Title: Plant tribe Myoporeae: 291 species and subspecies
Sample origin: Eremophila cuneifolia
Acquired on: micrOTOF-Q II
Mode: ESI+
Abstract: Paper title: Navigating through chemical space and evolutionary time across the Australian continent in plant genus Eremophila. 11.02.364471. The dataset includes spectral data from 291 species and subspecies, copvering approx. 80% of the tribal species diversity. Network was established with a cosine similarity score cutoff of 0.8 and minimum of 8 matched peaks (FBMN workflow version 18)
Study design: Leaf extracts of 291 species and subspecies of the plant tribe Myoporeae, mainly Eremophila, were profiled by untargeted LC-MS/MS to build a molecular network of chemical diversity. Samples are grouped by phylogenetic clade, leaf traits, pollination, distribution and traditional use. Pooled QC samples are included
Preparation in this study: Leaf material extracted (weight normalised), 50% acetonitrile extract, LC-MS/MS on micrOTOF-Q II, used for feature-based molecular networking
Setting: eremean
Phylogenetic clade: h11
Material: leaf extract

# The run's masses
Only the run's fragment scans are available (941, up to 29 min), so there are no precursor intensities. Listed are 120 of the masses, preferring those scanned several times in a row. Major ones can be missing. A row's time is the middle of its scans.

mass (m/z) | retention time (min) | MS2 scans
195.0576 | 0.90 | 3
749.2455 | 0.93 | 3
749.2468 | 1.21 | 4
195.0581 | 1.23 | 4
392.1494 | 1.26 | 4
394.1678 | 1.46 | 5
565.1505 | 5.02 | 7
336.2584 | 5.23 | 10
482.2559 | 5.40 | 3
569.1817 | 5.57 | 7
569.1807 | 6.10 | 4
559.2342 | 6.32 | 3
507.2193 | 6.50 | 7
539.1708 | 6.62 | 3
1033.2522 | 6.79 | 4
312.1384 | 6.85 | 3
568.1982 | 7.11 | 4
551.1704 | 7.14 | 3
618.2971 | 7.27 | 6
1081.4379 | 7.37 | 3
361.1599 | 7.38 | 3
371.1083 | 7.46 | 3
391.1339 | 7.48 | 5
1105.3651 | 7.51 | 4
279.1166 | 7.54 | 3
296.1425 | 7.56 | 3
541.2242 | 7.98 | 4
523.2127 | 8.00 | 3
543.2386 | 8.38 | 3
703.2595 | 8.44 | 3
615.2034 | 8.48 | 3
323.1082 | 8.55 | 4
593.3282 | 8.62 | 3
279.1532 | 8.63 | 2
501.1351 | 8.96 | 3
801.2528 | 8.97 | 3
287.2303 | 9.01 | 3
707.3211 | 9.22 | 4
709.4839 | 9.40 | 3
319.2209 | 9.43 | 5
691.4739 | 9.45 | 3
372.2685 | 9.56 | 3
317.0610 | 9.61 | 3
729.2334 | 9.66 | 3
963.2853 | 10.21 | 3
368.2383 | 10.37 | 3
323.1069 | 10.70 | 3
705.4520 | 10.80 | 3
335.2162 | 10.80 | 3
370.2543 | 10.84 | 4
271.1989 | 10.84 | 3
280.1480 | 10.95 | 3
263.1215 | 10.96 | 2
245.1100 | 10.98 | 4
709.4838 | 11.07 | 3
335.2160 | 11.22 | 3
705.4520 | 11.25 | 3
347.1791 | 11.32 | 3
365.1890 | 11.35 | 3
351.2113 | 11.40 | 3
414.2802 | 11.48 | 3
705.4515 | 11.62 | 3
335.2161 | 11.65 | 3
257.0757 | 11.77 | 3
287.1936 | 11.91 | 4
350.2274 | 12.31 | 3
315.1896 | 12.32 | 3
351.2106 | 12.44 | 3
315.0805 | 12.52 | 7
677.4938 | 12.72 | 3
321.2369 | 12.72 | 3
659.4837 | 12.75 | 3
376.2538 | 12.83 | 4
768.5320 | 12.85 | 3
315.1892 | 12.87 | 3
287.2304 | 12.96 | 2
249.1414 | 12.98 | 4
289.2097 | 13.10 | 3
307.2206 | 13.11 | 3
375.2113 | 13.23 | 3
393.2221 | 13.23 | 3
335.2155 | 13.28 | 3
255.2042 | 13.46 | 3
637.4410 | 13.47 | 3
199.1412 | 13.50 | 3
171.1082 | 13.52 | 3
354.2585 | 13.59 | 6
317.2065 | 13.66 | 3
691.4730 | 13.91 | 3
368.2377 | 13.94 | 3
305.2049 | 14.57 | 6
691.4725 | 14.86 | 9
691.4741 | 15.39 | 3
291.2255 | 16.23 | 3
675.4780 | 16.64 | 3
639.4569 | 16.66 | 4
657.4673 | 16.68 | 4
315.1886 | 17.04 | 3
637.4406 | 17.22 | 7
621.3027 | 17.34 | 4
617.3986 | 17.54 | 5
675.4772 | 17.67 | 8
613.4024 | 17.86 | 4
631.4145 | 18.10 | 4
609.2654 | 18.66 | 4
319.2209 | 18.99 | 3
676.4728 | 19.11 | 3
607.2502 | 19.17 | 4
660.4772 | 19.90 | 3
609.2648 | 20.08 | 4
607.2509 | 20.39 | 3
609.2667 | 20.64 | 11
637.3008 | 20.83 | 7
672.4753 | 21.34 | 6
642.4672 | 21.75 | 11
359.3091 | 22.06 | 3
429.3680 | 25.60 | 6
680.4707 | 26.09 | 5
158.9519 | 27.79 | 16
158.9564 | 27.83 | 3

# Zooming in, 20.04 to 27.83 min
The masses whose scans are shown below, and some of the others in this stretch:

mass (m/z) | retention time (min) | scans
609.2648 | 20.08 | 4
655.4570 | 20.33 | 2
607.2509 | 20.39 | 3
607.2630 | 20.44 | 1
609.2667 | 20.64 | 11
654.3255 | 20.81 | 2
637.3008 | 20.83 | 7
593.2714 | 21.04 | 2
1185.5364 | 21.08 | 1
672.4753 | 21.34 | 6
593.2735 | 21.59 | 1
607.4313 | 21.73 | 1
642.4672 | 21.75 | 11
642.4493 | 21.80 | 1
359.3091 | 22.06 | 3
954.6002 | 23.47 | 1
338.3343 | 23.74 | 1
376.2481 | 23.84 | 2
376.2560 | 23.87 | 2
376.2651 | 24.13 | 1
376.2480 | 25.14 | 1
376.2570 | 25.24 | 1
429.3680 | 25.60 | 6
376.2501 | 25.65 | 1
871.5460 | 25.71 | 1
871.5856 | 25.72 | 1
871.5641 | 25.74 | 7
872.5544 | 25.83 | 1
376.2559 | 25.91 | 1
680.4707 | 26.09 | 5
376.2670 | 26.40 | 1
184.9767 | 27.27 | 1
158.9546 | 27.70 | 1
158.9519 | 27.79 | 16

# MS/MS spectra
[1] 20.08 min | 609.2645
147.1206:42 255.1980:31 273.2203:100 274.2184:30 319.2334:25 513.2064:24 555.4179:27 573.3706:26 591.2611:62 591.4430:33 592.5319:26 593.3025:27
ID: Best ion formula, uncertain: C32H42NaO10+. This scan alone may not settle the call.

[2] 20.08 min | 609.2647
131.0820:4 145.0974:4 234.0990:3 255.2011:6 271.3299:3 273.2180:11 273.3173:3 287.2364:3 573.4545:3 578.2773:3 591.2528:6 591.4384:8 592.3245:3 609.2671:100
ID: Best ion formula, uncertain: C32H42NaO10+. This scan alone may not settle the call.

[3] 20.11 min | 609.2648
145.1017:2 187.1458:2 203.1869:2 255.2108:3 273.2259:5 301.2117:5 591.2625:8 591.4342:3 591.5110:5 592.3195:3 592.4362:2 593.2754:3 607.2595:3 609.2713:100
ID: Best ion formula, uncertain: C32H42NaO10+. This scan alone may not settle the call.

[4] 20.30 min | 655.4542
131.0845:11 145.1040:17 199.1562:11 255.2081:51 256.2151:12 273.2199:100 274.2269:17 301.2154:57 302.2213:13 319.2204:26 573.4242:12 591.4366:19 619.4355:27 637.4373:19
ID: Best ion formula, uncertain: C40H63O7+. (p = 0.54).
Fragment ions: m/z 131.0845 C10H11+; m/z 255.2081 C19H27+; m/z 273.2199 C19H29O+; m/z 301.2154 C20H29O2+; m/z 573.4242 C39H57O3+; m/z 591.4366 C39H59O4+ loss of CH2O2 + H2O; m/z 619.4355 C40H59O5+ loss of 2 H2O

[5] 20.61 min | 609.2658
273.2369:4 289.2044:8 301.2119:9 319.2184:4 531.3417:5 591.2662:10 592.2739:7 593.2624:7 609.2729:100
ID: Best ion formula, uncertain: C32H42NaO10+. This scan alone may not settle the call.

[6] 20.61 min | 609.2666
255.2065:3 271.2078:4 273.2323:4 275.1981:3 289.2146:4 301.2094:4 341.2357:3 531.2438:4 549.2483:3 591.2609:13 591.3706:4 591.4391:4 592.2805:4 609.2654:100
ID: Best ion formula, uncertain: C32H42NaO10+. This scan alone may not settle the call.

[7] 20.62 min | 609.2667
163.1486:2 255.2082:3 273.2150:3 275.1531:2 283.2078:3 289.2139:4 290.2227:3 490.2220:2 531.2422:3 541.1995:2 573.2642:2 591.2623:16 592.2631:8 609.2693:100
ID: Best ion formula, uncertain: C32H42NaO10+. This scan alone may not settle the call. (p = 0.68).
Fragment ions: m/z 163.1486 C12H19+; m/z 283.2078 C20H27O+; m/z 531.2422 C32H35O7+; m/z 541.1995 C27H34NaO10+ loss of C5H8; m/z 591.2623 C32H40NaO9+ loss of H2O; m/z 609.2693 C32H42NaO10+ precursor

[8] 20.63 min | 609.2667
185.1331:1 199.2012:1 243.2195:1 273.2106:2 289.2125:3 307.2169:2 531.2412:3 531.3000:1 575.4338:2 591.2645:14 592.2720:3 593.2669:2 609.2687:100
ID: Best ion formula, uncertain: C32H42NaO10+. This scan alone may not settle the call.

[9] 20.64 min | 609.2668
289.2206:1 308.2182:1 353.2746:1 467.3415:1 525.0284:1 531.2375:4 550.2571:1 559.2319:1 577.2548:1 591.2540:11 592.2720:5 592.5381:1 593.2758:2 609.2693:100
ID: Best ion formula, uncertain: C32H42NaO10+. This scan alone may not settle the call. (p = 0.75).
Fragment ions: m/z 591.2540 C32H40NaO9+ loss of H2O; m/z 609.2693 C32H42NaO10+ precursor

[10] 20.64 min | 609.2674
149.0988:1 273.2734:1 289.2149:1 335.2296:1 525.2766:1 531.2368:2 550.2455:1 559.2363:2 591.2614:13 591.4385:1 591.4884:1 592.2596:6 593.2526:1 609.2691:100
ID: Best ion formula, uncertain: C32H42NaO10+. This scan alone may not settle the call. (p = 0.76).
Fragment ions: m/z 525.2766 C29H42NaO7+ loss of C3O3; m/z 591.2614 C32H40NaO9+ loss of H2O; m/z 609.2691 C32H42NaO10+ precursor

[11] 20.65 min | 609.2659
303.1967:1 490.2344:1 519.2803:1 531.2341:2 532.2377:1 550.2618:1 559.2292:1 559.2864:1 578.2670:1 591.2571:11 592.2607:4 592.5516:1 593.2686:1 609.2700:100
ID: Best ion formula, uncertain: C32H42NaO10+. This scan alone may not settle the call. (p = 0.73).
Fragment ions: m/z 303.1967 C19H27O3+; m/z 591.2571 C32H40NaO9+ loss of H2O; m/z 609.2700 C32H42NaO10+ precursor

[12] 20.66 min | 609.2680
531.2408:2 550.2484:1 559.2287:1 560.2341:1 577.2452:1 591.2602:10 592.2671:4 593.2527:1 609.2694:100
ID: Best ion formula, uncertain: C32H42NaO10+. This scan alone may not settle the call. (p = 0.72).
Fragment ions: m/z 577.2452 C31H38NaO9+ loss of CH4O; m/z 591.2602 C32H40NaO9+ loss of H2O; m/z 609.2694 C32H42NaO10+ precursor

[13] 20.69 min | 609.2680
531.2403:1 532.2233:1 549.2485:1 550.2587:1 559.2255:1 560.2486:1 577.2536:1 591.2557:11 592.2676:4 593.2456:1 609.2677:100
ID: Best ion formula, uncertain: C32H42NaO10+. This scan alone may not settle the call. (p = 0.70).
Fragment ions: m/z 591.2557 C32H40NaO9+ loss of H2O; m/z 609.2677 C32H42NaO10+ precursor

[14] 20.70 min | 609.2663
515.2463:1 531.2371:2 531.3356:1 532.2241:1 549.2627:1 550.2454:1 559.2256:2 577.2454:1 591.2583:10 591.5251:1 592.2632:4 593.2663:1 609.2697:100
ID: Best ion formula, uncertain: C32H42NaO10+. This scan alone may not settle the call. (p = 0.73).
Fragment ions: m/z 515.2463 C32H35O6+; m/z 577.2454 C31H38NaO9+ loss of CH4O; m/z 591.2583 C32H40NaO9+ loss of H2O; m/z 609.2697 C32H42NaO10+ precursor

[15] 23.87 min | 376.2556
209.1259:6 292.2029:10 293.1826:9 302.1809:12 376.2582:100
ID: Best ion formula, uncertain: C21H34N3O3+. This scan alone may not settle the call. (p = 0.73).
Fragment ions: m/z 209.1259 C11H17N2O2+; m/z 293.1826 C16H25N2O3+ loss of C5H9N; m/z 376.2582 C21H34N3O3+ precursor

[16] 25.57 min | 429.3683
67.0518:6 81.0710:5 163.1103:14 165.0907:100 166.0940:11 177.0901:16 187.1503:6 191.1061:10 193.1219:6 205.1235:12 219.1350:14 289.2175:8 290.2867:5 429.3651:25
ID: Best ion formula, uncertain: C29H49O2+. This scan alone may not settle the call. (p = 0.88).
Fragment ions: m/z 81.0710 C6H9+; m/z 163.1103 C11H15O+; m/z 165.0907 C10H13O2+; m/z 177.0901 C11H13O2+; m/z 191.1061 C12H15O2+; m/z 193.1219 C12H17O2+; m/z 205.1235 C13H17O2+; m/z 289.2175 C19H29O2+
Possible structures for C29H48O2 [M+H]+ (probability): Cc1c(C)c2c(c(C)c1O)C=CC(C)(CCCC(C)CCCC(C)CCCC(C)C)O2: 22%; C=C(C)C(CCC(C)CCCC(C)C)CCC1(C)CCc2c(C)c(O)c(C)c(C)c2O1: 3%; other: 75%

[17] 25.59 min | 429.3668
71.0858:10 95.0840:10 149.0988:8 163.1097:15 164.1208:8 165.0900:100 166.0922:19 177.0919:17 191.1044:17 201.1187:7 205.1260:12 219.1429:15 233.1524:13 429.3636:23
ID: Best ion formula, uncertain: C29H49O2+. This scan alone may not settle the call. (p = 0.87).
Fragment ions: m/z 71.0858 C5H11+; m/z 95.0840 C7H11+; m/z 163.1097 C11H15O+; m/z 165.0900 C10H13O2+; m/z 177.0919 C11H13O2+; m/z 191.1044 C12H15O2+; m/z 233.1524 C15H21O2+
Possible structures for C29H48O2 [M+H]+ (probability): Cc1c(C)c2c(c(C)c1O)C=CC(C)(CCCC(C)CCCC(C)CCCC(C)C)O2: 22%; C=C(C)C(CCC(C)CCCC(C)C)CCC1(C)CCc2c(C)c(O)c(C)c(C)c2O1: 3%; other: 75%

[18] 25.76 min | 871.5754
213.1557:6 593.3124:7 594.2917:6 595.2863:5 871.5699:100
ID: Best ion formula, uncertain: C55H75N4O5+. (p = 0.53).
Fragment ions: m/z 593.3124 C36H41N4O4+; m/z 594.2917 C36H40N3O5+; m/z 595.2863 C35H39N4O5+; m/z 871.5699 C55H75N4O5+ precursor
Possible structures for C55H74N4O5 [M+H]+ (probability): C=Cc1c2[nH]c(c1C)C=C1NC(=C3c4[nH]c(c(C)c4C(=O)C3C(=O)OC)C=c3[nH]c(c(C)c3CC)=C2)C(CCC(=O)OCC=C(C)CCC=C(C)CCCC(C)CCCC(C)C)C1C: 33%; C=Cc1c2[nH]c(c1C)C=C1NC(=C(CCC(=O)OCC=C(C)CCCC(C)=CCCC(C)CCCC(C)C)C1C)C1=C3NC(C=c4[nH]c(c(C)c4CC)=C2)C(C)=C3C(=O)C1C(=O)OC: 7%; C=Cc1c2[nH]c(c1C)C=C1NC(=C3c4[nH]c(c(C)c4C(=O)C3C(=O)OC)C=c3[nH]c(c(C)c3CC)=C2)C(CCC(=O)OCC=C(C)CCCC(C)=CCCC(C)CCCC(C)C)C1C: 5%; other: 55%

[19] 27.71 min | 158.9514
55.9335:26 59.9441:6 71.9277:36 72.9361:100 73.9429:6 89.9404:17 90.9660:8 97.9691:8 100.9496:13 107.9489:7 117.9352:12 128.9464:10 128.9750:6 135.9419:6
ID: Likely inorganic or metal-containing ion. (p = 0.80)

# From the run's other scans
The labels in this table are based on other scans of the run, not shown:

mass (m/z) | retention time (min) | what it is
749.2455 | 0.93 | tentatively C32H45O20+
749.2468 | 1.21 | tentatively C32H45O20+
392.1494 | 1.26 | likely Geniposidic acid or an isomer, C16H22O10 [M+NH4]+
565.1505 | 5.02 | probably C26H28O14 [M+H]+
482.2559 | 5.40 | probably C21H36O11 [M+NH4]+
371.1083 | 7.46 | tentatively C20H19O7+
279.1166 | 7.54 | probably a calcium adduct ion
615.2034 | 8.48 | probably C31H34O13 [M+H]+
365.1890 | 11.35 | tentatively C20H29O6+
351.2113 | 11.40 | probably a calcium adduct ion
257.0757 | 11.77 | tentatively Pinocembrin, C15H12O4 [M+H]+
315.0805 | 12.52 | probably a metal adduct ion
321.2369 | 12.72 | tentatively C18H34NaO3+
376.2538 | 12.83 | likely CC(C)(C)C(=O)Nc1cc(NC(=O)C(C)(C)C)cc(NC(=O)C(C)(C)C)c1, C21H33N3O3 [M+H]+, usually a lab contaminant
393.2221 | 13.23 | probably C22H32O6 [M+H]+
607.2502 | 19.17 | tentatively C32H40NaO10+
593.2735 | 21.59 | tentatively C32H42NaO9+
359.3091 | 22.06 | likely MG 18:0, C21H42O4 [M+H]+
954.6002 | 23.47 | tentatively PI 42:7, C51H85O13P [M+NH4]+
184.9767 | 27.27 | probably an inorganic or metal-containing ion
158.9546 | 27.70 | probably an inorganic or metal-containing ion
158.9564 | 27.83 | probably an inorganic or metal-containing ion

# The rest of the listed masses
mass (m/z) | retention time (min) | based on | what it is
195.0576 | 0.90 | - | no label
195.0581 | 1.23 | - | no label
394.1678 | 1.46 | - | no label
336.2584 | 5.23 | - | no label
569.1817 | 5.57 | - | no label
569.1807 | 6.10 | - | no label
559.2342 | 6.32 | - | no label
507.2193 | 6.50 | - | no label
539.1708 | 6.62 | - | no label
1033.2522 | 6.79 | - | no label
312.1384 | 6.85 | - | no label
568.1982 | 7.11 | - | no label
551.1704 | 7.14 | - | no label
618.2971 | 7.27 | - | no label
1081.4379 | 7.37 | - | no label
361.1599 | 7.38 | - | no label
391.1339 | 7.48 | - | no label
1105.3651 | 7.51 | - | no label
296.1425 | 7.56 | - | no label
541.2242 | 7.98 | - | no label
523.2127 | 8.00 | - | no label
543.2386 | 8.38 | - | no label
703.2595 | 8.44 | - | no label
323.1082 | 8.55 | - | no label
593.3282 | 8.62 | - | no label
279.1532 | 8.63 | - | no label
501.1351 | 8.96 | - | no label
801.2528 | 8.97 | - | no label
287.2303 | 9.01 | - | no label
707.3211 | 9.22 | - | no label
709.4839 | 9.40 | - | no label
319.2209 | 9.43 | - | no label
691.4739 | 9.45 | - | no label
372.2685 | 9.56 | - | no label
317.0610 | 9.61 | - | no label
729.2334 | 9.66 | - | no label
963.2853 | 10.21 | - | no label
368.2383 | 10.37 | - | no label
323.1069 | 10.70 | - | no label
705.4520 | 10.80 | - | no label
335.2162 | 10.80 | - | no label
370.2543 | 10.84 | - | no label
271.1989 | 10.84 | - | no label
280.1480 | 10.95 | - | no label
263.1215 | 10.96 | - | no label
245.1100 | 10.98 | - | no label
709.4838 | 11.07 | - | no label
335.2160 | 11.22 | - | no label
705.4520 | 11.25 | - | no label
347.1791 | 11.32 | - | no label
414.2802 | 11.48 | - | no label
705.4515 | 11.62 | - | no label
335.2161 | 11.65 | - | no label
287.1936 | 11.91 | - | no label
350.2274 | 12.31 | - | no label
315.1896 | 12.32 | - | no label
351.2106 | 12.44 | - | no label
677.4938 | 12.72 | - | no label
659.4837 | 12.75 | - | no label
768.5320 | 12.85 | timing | probably [2M+NH4]+ of the molecule that gives 376.2538 (C21H33N3O3), usually a lab contaminant
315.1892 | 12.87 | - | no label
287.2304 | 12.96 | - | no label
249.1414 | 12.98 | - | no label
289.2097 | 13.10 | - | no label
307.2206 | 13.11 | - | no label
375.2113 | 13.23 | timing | probably [M+H-H2O]+ of the molecule that gives 393.2221 (C22H32O6)
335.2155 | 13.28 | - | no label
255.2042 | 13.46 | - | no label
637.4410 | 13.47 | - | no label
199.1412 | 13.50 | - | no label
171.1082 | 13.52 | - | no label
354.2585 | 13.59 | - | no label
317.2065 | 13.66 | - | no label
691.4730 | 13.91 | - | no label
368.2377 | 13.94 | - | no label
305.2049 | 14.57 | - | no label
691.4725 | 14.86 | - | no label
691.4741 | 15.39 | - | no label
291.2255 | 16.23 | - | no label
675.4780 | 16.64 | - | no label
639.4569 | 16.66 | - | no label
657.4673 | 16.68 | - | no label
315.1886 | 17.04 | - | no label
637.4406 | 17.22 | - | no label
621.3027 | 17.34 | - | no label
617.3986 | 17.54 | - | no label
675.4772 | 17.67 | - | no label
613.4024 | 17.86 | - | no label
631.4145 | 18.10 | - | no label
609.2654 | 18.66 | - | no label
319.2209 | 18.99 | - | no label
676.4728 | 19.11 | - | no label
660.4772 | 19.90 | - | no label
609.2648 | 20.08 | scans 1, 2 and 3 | tentatively C32H42NaO10+
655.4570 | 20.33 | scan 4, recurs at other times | tentatively C40H63O7+ (perhaps background, or a peak's tail)
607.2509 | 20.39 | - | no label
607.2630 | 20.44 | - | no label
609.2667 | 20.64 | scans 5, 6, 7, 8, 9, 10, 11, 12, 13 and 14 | tentatively C32H42NaO10+
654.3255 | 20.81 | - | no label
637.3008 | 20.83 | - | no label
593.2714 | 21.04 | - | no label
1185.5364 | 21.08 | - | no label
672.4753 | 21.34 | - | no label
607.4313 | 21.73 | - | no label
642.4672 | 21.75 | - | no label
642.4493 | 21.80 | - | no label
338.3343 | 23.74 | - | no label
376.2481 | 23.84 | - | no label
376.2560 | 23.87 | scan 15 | tentatively C21H34N3O3+
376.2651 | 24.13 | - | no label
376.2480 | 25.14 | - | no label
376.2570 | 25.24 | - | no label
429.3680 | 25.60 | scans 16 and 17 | tentatively C29H49O2+
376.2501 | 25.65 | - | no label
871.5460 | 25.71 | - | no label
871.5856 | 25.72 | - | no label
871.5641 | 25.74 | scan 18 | tentatively C55H75N4O5+
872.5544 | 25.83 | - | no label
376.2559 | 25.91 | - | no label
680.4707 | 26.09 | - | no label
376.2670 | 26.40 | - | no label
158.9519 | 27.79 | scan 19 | probably an inorganic or metal-containing ion

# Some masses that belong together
- At 12.83 min, 2 masses probably come from one molecule, likely CC(C)(C)C(=O)Nc1cc(NC(=O)C(C)(C)C)cc(NC(=O)C(C)(C)C)c1 (C21H33N3O3), usually a lab contaminant: 376.2538 [M+H]+ and 768.5320 [2M+NH4]+.
- At 13.23 min, 2 masses probably come from one molecule, C22H32O6: 393.2221 [M+H]+ and 375.2113 [M+H-H2O]+.